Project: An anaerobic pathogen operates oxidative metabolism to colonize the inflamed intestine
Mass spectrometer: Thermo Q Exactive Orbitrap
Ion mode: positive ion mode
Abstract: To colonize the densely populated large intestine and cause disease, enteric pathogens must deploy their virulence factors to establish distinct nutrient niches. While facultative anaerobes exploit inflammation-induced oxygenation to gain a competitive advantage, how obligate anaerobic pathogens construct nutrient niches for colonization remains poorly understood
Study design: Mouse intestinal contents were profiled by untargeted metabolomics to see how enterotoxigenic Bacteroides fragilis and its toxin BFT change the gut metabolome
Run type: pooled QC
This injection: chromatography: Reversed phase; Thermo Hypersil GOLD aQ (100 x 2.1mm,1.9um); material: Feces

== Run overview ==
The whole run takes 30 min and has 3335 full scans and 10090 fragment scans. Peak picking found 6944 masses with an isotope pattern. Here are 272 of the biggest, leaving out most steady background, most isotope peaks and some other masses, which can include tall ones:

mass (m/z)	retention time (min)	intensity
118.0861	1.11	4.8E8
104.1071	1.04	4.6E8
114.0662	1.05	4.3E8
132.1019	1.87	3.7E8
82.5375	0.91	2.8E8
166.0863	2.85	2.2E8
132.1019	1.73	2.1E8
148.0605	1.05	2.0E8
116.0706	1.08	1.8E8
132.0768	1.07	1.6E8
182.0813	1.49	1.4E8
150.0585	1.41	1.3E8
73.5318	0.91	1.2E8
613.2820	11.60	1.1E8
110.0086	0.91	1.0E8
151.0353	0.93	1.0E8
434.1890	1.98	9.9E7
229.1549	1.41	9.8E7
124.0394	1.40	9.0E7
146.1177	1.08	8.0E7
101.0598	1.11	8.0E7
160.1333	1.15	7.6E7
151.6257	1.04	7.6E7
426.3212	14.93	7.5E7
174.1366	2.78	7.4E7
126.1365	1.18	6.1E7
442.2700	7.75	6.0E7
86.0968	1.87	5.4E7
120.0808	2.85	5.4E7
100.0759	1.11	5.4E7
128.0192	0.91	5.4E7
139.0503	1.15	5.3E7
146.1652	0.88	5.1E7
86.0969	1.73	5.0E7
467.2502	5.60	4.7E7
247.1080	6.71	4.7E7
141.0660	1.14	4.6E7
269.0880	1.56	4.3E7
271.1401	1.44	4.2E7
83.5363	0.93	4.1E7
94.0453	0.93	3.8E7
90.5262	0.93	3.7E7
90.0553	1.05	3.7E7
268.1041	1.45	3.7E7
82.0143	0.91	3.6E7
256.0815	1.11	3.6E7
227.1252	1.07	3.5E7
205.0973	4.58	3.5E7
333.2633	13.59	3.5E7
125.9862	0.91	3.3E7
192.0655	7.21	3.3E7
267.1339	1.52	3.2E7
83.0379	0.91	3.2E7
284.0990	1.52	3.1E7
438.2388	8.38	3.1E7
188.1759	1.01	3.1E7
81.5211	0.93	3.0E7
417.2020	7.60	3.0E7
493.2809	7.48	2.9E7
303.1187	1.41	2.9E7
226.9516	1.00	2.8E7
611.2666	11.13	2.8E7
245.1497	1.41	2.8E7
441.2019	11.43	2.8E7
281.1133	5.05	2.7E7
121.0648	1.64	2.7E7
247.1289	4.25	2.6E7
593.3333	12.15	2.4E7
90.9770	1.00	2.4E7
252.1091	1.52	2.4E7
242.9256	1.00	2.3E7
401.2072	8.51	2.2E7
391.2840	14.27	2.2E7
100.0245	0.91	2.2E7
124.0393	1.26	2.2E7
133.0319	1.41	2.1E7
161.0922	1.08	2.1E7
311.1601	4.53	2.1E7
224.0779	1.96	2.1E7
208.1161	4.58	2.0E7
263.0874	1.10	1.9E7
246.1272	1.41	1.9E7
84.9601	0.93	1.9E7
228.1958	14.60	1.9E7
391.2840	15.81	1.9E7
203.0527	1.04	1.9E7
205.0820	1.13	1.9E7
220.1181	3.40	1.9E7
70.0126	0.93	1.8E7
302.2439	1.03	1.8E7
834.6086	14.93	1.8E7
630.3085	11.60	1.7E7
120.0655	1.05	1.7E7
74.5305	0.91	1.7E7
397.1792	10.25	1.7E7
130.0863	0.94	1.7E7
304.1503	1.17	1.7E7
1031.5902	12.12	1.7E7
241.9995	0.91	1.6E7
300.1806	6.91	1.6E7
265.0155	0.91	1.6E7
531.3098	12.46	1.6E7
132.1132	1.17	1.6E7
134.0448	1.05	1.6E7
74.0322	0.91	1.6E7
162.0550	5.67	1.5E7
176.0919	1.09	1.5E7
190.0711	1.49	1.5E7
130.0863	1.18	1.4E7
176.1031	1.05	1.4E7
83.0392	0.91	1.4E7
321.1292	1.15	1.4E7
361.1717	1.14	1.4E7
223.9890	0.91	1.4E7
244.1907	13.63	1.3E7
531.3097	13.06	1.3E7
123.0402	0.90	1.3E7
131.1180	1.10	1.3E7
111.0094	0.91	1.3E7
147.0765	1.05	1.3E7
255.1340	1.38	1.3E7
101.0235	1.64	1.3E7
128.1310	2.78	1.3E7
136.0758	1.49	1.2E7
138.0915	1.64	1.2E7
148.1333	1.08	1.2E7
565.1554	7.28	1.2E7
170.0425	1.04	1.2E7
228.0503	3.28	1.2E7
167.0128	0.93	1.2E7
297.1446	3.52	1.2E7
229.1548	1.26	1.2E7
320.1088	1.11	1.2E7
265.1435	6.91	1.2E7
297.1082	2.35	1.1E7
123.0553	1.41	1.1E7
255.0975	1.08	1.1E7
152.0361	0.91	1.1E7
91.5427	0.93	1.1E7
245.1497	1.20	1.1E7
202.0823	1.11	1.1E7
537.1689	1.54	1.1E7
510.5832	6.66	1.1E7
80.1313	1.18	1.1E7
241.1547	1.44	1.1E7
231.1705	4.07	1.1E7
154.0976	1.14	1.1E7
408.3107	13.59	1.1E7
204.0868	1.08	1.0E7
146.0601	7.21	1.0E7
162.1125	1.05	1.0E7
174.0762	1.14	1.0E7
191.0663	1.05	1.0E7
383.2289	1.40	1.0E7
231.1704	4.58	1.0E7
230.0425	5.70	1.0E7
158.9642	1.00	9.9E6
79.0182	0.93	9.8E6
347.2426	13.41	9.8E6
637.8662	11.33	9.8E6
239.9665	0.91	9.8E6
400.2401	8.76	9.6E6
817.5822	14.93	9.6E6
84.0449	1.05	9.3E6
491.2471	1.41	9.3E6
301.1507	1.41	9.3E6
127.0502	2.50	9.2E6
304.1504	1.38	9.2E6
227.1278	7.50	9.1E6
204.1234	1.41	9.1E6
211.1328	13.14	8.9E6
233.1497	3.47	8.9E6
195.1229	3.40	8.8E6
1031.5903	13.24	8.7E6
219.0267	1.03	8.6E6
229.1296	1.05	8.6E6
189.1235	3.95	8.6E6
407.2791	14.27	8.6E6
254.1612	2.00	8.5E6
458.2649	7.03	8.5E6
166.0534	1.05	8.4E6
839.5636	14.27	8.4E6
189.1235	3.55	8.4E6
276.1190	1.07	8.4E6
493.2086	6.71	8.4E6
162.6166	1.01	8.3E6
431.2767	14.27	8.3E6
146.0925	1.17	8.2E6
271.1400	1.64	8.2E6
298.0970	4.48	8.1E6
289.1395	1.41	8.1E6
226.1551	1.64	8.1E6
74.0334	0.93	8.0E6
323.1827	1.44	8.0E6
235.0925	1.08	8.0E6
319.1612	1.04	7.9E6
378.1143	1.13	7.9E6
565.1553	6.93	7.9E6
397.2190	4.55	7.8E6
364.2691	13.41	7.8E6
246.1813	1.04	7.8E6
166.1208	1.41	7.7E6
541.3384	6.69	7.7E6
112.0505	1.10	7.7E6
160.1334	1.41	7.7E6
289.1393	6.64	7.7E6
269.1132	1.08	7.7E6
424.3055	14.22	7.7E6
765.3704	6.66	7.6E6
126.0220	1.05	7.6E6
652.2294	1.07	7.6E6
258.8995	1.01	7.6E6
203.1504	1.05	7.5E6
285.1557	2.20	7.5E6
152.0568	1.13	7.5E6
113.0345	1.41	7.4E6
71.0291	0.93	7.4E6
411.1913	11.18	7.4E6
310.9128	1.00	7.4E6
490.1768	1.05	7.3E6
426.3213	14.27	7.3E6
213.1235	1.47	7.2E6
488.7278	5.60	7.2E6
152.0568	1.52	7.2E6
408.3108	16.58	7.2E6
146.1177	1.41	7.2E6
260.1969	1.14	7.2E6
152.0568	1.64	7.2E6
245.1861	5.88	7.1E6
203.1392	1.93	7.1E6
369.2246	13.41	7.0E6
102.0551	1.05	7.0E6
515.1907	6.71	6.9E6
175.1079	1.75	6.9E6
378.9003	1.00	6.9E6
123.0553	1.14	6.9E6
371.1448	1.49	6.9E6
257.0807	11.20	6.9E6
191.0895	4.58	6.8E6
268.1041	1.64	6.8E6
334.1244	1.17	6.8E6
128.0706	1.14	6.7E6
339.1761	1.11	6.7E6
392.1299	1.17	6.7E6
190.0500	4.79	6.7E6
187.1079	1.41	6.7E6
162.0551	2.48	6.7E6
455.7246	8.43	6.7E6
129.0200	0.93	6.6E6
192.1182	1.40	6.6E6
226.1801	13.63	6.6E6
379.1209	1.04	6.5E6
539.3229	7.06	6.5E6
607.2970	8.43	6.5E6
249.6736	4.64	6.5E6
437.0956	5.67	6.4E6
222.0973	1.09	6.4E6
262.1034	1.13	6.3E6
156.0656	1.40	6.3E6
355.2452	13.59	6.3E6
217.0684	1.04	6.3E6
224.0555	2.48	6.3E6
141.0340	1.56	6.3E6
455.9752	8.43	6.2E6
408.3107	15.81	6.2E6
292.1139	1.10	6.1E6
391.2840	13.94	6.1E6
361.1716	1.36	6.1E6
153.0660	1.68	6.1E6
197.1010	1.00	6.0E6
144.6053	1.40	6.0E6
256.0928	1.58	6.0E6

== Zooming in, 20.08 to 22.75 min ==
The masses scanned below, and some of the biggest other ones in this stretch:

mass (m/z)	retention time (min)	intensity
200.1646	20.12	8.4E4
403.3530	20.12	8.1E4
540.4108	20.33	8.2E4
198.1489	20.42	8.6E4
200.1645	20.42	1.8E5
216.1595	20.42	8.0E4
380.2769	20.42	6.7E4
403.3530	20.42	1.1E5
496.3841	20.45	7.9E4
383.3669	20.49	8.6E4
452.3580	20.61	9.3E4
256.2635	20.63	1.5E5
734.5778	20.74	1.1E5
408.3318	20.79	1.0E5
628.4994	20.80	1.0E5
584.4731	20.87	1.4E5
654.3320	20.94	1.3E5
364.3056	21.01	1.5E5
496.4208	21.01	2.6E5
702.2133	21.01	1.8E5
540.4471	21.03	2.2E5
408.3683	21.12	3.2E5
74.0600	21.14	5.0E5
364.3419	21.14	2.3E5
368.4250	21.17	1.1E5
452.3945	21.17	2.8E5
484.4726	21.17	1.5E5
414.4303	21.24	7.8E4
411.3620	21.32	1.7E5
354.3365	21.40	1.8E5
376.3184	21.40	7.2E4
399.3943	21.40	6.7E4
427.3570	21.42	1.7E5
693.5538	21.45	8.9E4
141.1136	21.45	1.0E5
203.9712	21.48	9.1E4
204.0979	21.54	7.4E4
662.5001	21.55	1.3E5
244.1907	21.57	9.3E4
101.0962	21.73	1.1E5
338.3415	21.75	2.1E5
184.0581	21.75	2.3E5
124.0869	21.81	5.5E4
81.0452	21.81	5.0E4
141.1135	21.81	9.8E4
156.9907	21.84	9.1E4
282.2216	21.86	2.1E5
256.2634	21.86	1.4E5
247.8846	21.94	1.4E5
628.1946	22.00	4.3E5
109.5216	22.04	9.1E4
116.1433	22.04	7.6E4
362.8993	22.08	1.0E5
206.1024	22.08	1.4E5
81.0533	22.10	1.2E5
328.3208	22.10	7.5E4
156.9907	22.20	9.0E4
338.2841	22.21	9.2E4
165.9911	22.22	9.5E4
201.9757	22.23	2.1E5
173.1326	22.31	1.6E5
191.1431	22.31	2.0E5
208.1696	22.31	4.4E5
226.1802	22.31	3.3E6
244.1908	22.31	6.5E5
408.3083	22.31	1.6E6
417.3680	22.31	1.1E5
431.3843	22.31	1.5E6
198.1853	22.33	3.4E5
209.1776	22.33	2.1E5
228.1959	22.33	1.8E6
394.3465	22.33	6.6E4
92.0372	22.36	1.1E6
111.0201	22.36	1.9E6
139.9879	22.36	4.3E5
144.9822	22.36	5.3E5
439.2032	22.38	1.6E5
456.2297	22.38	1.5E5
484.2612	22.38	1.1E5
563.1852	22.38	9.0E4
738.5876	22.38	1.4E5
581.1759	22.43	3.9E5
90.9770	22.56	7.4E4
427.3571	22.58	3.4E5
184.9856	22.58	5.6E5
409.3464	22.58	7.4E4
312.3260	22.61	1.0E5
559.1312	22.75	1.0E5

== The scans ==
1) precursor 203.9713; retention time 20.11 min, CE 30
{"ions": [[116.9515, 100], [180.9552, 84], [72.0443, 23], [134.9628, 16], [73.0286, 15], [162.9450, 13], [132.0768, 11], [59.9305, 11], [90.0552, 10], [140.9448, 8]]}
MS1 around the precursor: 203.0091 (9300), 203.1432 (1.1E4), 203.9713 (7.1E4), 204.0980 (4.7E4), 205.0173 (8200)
Likely inorganic or metal-containing ion.

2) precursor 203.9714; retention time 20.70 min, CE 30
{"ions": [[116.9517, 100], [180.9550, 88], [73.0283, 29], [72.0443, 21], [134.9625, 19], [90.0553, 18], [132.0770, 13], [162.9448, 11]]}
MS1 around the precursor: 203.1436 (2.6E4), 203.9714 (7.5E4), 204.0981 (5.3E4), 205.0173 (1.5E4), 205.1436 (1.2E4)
Likely inorganic or metal-containing ion.

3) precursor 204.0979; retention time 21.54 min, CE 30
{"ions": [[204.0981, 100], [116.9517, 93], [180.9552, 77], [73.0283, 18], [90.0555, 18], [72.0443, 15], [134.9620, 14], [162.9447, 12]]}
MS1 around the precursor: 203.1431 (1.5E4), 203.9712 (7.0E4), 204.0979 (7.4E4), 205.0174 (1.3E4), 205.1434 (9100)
Best ion formula, uncertain: C7H14N3O4+. The call may need more than this one scan. Much of the strong signal is not assigned to this ion.

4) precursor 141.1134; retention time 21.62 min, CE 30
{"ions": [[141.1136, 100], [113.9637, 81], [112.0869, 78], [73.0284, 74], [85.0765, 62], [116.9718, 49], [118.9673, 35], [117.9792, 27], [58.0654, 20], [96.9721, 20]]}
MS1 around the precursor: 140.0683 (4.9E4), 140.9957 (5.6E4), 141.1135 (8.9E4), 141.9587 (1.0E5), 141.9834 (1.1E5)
Ion formula C6H13N4+; adduct and structure open. The spectrum may be mixed.

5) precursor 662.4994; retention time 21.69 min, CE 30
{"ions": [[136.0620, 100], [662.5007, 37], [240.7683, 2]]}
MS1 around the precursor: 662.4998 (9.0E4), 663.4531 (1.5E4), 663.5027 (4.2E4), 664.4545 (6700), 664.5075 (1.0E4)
Best ion formula, uncertain: C40H64N5O3+.
Ranked candidates for C40H63N5O3 [M+H]+:
- adenosylhopane, CC(CCC1OC(n2cnc3c(N)ncnc32)C(O)C1O)C1CCC2(C)C1CCC1(C)C2CCC2C3(C)CCCC(C)(C)C3CCC21C: 0.37
- something else: 0.63
Fragment ions:
- 136.0620 C5H6N5+
- 662.5007 C40H64N5O3+ (precursor)

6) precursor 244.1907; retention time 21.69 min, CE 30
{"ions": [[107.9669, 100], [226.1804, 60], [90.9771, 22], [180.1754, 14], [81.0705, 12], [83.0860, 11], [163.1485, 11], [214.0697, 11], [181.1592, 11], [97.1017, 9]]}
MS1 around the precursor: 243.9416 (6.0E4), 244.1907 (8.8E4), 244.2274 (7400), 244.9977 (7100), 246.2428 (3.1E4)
Ion C13H26NO3+, likely [M+H]+ of C13H25NO3; structure open. Much of the strong signal is not assigned to this ion.

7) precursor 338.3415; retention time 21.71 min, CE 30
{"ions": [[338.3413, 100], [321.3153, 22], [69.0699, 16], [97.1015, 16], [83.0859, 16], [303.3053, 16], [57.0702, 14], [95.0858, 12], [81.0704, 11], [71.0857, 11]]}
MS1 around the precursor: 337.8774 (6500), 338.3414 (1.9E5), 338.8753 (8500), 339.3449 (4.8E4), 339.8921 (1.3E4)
Ion formula C22H44NO+; adduct and structure open. A better scan would help confirm this.
Fragment ions:
- 57.0702 C4H9+
- 69.0699 C5H9+
- 71.0857 C5H11+
- 81.0704 C6H9+
- 83.0859 C6H11+
- 95.0858 C7H11+
- 97.1015 C7H13+
- 303.3053 C22H39+
- 321.3153 C22H41O+
- 338.3413 C22H44NO+ (precursor)

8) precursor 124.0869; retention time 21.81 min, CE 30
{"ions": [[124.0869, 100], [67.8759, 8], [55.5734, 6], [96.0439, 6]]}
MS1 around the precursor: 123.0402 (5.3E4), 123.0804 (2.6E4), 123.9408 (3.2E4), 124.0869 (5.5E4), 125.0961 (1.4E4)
Ion formula C6H10N3+; adduct and structure open. This ion alone may not settle the call.

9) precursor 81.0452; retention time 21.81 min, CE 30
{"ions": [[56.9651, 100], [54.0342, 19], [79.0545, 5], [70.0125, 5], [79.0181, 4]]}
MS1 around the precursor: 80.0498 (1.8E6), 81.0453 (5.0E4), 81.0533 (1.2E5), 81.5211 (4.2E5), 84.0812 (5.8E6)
Small ions: 54.0342 C3H4N+. The spectrum may be mixed.

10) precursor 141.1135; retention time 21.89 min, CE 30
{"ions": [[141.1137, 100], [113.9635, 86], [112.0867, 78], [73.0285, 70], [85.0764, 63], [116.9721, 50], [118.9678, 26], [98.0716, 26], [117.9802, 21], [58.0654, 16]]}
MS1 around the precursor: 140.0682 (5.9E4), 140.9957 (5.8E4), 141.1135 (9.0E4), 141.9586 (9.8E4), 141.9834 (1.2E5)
Ion formula C6H13N4+; adduct and structure open. The spectrum may be mixed.

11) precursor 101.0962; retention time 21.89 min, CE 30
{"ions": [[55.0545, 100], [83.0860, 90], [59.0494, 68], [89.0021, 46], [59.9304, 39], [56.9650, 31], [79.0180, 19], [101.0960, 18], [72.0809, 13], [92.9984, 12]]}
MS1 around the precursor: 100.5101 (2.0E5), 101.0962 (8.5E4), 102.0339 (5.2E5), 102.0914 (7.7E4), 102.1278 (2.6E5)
Ion C6H13O+, likely [M+H]+ of C6H12O; structure open. The spectrum may be mixed.
Ranked candidates for C6H12O [M+H]+:
- Methyl isobutyl ketone, CC(=O)CC(C)C: 0.34
- 3-Hexen-1-ol, CCC=CCCO: 0.03
- Ethyl isopropyl ketone, CCC(=O)C(C)C: 0.03
- something else: 0.60
Fragment ions:
- 55.0545 C4H7+
- 59.0494 C3H7O+
- 83.0860 C6H11+
- 101.0960 C6H13O+ (precursor)

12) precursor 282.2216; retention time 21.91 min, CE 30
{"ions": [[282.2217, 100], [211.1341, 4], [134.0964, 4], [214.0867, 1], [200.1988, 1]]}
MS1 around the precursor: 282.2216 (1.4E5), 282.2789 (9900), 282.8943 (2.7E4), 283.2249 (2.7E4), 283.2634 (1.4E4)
Best ion formula, uncertain: C20H28N+.

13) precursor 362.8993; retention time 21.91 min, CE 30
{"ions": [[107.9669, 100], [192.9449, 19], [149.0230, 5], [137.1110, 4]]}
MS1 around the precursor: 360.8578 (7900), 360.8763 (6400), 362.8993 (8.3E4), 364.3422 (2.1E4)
Likely inorganic or metal-containing ion.

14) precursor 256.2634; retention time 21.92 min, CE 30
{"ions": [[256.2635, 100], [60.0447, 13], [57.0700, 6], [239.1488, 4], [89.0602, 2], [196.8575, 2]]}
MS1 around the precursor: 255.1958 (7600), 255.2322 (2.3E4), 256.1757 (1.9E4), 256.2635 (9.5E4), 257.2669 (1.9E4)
Best ion formula, uncertain: C16H34NO+.
Fragment ions:
- 57.0700 C4H9+
- 60.0447 C2H6NO+
- 256.2635 C16H34NO+ (precursor)

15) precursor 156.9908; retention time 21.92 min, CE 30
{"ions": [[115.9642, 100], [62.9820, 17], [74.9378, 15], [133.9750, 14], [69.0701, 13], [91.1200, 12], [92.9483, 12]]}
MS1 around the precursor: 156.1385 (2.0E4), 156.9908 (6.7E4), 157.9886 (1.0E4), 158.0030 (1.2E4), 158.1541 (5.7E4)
Likely inorganic or metal-containing ion.

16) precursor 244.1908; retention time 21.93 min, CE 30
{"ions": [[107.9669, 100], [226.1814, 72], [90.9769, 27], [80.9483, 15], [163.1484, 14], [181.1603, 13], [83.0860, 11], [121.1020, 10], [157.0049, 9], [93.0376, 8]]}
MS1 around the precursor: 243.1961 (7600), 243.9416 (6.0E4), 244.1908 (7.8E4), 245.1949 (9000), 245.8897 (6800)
Ion formula C13H26NO3+; adduct and structure open. Much of the strong signal is not assigned to this ion.

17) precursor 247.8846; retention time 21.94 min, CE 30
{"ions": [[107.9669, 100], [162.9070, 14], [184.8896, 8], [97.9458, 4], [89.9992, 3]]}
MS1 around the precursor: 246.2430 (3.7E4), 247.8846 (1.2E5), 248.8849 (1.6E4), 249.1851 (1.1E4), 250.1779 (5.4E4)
Likely inorganic or metal-containing ion. A better scan would help confirm this.

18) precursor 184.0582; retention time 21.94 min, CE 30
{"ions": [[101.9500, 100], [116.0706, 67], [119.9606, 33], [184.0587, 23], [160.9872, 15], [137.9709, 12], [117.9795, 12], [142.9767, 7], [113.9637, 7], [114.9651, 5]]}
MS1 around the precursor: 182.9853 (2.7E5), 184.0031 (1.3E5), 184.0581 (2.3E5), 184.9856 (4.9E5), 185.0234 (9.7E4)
Likely inorganic or metal-containing ion.

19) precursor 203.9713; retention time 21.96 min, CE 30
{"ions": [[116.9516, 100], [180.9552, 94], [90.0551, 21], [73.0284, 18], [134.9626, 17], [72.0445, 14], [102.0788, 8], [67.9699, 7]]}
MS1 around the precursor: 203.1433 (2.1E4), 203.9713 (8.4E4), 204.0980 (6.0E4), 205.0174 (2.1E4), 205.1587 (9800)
Likely inorganic or metal-containing ion.

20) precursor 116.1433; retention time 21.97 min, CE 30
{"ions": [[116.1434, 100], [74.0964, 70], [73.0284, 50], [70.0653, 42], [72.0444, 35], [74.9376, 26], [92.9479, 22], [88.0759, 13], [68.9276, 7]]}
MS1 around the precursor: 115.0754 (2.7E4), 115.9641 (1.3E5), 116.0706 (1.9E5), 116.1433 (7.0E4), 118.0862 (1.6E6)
Best ion formula, uncertain: C7H18N+. The spectrum may be mixed.

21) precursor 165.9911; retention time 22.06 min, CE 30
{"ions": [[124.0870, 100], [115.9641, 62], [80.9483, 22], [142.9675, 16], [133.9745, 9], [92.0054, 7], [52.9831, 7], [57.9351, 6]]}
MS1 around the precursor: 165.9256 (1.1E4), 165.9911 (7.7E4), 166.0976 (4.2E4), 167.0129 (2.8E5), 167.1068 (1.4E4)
Likely inorganic or metal-containing ion.

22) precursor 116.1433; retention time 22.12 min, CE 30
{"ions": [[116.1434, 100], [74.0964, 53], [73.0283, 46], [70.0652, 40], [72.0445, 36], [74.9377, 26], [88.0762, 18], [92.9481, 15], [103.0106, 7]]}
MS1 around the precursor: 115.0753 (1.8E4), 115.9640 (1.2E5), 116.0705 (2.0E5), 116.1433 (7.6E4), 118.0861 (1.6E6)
Best ion formula, uncertain: C7H18N+. The spectrum may be mixed.

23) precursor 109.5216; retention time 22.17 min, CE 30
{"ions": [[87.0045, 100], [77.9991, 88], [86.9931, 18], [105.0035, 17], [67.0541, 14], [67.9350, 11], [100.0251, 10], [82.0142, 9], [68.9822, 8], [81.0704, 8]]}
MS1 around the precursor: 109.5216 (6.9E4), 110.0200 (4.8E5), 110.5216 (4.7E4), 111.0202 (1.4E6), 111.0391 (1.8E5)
Unassigned. The spectrum may be mixed.

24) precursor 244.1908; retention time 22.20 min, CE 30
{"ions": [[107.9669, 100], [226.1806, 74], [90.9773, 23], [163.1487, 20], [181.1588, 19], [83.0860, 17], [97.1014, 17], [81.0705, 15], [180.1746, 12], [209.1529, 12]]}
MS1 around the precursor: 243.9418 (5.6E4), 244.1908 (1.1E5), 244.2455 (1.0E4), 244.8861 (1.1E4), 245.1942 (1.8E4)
Ion C13H26NO3+, likely [M+H]+ of C13H25NO3; structure open.
Ranked candidates for C13H25NO3 [M+H]+:
- 13-amino-13-oxotridecanoic acid, NC(=O)CCCCCCCCCCCC(=O)O (in silico): 0.12
- something else: 0.88
Fragment ions:
- 81.0705 C6H9+
- 83.0860 C6H11+
- 97.1014 C7H13+
- 163.1487 C12H19+
- 180.1746 C12H22N+
- 181.1588 C12H21O+
- 209.1529 C13H21O2+
- 226.1806 C13H24NO2+

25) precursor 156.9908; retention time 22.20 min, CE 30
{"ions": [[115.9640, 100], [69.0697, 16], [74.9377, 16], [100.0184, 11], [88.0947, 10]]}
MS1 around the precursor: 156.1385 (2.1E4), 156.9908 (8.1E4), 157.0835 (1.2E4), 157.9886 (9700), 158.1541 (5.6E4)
Likely inorganic or metal-containing ion. A better scan would help confirm this.

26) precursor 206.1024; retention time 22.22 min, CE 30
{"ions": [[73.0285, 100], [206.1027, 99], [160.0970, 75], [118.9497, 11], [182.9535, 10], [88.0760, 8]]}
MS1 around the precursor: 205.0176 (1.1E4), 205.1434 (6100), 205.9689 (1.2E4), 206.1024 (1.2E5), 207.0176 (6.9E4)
Ion C8H16NO5+, likely [M+H]+ of C8H15NO5; structure open. Likely class: Carboxylic acids and derivatives.
Ranked candidates for C8H15NO5 [M+H]+:
- O=COCCN(CCO)CCOC=O (in silico): 0.12
- something else: 0.88
Fragment ions:
- 73.0285 C3H5O2+
- 88.0760 C4H10NO+
- 160.0970 C7H14NO3+
- 206.1027 C8H16NO5+ (precursor)

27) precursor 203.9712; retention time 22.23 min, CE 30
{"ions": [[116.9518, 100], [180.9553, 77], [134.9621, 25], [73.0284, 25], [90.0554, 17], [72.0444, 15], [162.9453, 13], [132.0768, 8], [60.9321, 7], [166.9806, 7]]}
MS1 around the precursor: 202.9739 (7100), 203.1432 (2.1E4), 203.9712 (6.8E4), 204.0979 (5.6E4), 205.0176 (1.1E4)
Likely inorganic or metal-containing ion.

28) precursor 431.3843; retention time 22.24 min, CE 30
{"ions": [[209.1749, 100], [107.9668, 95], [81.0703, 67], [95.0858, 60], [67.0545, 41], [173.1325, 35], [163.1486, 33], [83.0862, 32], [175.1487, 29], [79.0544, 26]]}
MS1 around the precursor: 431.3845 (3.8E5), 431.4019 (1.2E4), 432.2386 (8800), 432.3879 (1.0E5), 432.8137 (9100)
Small ions: 173.1325 C13H17+, 163.1486 C12H19+, 95.0858 C7H11+, 81.0703 C6H9+, 79.0544 C6H7+, 67.0545 C5H7+.

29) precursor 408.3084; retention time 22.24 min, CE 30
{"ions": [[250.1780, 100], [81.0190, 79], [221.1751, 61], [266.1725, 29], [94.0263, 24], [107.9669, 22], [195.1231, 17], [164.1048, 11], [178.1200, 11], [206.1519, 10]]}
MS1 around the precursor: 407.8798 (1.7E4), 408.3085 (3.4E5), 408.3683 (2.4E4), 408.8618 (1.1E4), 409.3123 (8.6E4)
Tentative formulas, best first: C22H43NNaO4+, score 0.11.

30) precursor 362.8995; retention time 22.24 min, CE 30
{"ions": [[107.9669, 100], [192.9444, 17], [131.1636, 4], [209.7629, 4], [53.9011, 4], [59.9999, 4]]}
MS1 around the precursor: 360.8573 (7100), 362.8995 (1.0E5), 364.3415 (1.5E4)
Probably not a sample metabolite as such: salt cluster ion, N4O12Na5+.

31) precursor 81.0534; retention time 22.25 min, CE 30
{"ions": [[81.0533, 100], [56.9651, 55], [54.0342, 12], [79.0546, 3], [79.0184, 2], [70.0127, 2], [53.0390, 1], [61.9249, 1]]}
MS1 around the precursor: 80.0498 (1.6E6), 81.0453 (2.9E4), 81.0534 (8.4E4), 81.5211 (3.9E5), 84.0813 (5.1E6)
No annotation. The spectrum may be mixed.

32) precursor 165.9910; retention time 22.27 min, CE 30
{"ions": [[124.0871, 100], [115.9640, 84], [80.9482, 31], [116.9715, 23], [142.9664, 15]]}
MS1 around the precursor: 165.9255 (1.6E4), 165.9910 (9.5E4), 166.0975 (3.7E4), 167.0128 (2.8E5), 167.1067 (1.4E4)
Likely inorganic or metal-containing ion.

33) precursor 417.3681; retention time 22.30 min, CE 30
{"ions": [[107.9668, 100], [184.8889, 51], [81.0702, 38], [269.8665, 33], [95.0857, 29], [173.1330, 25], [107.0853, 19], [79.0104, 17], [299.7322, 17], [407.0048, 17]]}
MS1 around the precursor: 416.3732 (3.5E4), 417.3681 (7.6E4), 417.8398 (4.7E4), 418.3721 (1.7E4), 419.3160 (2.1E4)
Small ions: 173.1330 C13H17+, 107.0853 C8H11+, 95.0857 C7H11+, 81.0702 C6H9+.

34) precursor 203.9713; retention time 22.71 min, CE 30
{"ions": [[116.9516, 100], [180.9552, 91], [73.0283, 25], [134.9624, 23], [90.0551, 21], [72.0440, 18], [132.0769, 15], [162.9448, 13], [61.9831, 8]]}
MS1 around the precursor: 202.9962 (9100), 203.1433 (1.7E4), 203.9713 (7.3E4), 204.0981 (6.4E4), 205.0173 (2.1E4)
Likely inorganic or metal-containing ion.

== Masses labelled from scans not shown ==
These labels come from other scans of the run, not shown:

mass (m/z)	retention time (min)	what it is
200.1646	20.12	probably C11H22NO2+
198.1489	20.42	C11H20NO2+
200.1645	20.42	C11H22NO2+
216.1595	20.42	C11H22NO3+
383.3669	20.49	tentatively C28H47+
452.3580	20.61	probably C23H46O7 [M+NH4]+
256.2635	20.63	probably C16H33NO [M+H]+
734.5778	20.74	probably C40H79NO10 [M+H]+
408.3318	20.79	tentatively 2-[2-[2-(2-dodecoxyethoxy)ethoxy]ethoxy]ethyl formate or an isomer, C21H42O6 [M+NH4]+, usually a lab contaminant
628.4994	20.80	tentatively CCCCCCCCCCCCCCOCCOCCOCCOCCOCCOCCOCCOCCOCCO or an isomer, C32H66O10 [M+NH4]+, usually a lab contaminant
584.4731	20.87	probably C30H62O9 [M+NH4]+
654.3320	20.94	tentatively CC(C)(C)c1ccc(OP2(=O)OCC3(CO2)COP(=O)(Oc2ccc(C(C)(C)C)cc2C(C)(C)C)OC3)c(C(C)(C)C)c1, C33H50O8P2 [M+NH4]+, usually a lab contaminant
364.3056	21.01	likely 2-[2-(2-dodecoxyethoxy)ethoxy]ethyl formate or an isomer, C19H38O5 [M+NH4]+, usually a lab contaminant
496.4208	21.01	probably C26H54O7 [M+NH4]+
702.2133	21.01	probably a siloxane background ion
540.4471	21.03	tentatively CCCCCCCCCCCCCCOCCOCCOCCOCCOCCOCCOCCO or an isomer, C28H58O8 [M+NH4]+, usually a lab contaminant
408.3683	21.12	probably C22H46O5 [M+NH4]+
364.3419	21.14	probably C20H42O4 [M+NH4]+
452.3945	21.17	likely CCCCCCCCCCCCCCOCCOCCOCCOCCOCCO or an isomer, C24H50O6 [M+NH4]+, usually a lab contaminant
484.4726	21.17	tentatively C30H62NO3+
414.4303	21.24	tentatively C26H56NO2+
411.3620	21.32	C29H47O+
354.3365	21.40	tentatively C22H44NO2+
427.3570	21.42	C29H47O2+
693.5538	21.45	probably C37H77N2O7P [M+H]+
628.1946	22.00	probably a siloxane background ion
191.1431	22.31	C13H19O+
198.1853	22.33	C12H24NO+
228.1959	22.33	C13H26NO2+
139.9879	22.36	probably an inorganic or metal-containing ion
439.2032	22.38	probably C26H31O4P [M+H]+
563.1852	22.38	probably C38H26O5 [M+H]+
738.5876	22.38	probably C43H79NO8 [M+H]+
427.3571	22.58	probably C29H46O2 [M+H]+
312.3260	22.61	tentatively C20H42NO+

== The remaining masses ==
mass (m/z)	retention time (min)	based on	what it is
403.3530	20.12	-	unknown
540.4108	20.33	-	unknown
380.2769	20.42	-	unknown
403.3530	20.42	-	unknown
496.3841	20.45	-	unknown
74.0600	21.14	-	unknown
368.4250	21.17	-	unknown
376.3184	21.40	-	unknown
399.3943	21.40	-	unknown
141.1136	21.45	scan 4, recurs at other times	probably C6H13N4+ (the spectrum may be mixed) (perhaps background, or a peak's tail)
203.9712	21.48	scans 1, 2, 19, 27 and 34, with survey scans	probably an isotope peak of 201.9757
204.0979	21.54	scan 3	tentatively C7H14N3O4+ (the spectrum may be mixed)
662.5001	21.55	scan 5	tentatively C40H64N5O3+
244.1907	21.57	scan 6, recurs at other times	probably C13H25NO3 [M+H]+ (the spectrum may be mixed) (perhaps background, or a peak's tail)
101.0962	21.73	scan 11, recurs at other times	probably C6H12O [M+H]+ (the spectrum may be mixed) (perhaps background, or a peak's tail)
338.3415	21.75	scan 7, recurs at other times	probably C22H44NO+ (perhaps background, or a peak's tail)
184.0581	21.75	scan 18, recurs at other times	probably an inorganic or metal-containing ion (perhaps background, or a peak's tail)
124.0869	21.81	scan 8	probably C6H10N3+
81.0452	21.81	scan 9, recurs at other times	unknown (perhaps background, or a peak's tail)
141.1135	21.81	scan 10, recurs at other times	probably C6H13N4+ (the spectrum may be mixed) (perhaps background, or a peak's tail)
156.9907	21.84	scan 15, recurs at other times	probably an inorganic or metal-containing ion (perhaps background, or a peak's tail)
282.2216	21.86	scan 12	tentatively C20H28N+
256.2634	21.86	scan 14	tentatively C16H34NO+
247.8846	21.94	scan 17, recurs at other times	probably an inorganic or metal-containing ion (perhaps background, or a peak's tail)
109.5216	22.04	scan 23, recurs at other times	unknown (perhaps background, or a peak's tail)
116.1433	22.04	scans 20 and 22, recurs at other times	tentatively C7H18N+ (the spectrum may be mixed) (perhaps background, or a peak's tail)
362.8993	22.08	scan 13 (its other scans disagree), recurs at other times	probably an inorganic or metal-containing ion (perhaps background, or a peak's tail)
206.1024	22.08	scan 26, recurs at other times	probably C8H15NO5 [M+H]+ (perhaps background, or a peak's tail)
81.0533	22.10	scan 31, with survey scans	probably an isotope peak of 80.0498
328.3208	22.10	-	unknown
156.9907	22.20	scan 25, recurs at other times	probably an inorganic or metal-containing ion (perhaps background, or a peak's tail)
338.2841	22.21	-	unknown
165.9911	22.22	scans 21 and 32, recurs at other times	probably an inorganic or metal-containing ion (perhaps background, or a peak's tail)
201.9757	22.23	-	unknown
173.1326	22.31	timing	probably [M+H-H2O]+ of the molecule that gives 191.1431 (C13H18O)
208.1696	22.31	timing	probably [M+H-2H2O]+ of the molecule that gives 244.1908 (C13H25NO3)
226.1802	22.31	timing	probably [M+H-H2O]+ of the molecule that gives 244.1908 (C13H25NO3)
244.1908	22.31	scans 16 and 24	probably C13H25NO3 [M+H]+
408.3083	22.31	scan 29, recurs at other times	unknown (perhaps background, or a peak's tail)
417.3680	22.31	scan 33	unknown
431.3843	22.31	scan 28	unknown
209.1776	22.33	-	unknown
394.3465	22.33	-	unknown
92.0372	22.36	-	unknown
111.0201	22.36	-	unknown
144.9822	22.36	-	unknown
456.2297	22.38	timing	probably [M+NH4]+ of the molecule that gives 439.2032 (C26H31O4P)
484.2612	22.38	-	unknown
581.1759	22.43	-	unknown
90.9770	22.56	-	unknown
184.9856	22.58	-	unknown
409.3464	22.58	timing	probably [M+H-H2O]+ of the molecule that gives 427.3571 (C29H46O2)
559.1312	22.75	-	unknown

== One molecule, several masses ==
- At 22.31 min, 3 masses probably come from one molecule, C13H25NO3: 244.1908 [M+H]+, 226.1802 [M+H-H2O]+ and 208.1696 [M+H-2H2O]+.
- At 22.31 min, 2 masses probably come from one molecule, C13H18O: 191.1431 [M+H]+ and 173.1326 [M+H-H2O]+.
- At 22.38 min, 2 masses probably come from one molecule, C26H31O4P: 439.2032 [M+H]+ and 456.2297 [M+NH4]+.
- At 22.58 min, 2 masses probably come from one molecule, C29H46O2: 427.3571 [M+H]+ and 409.3464 [M+H-H2O]+.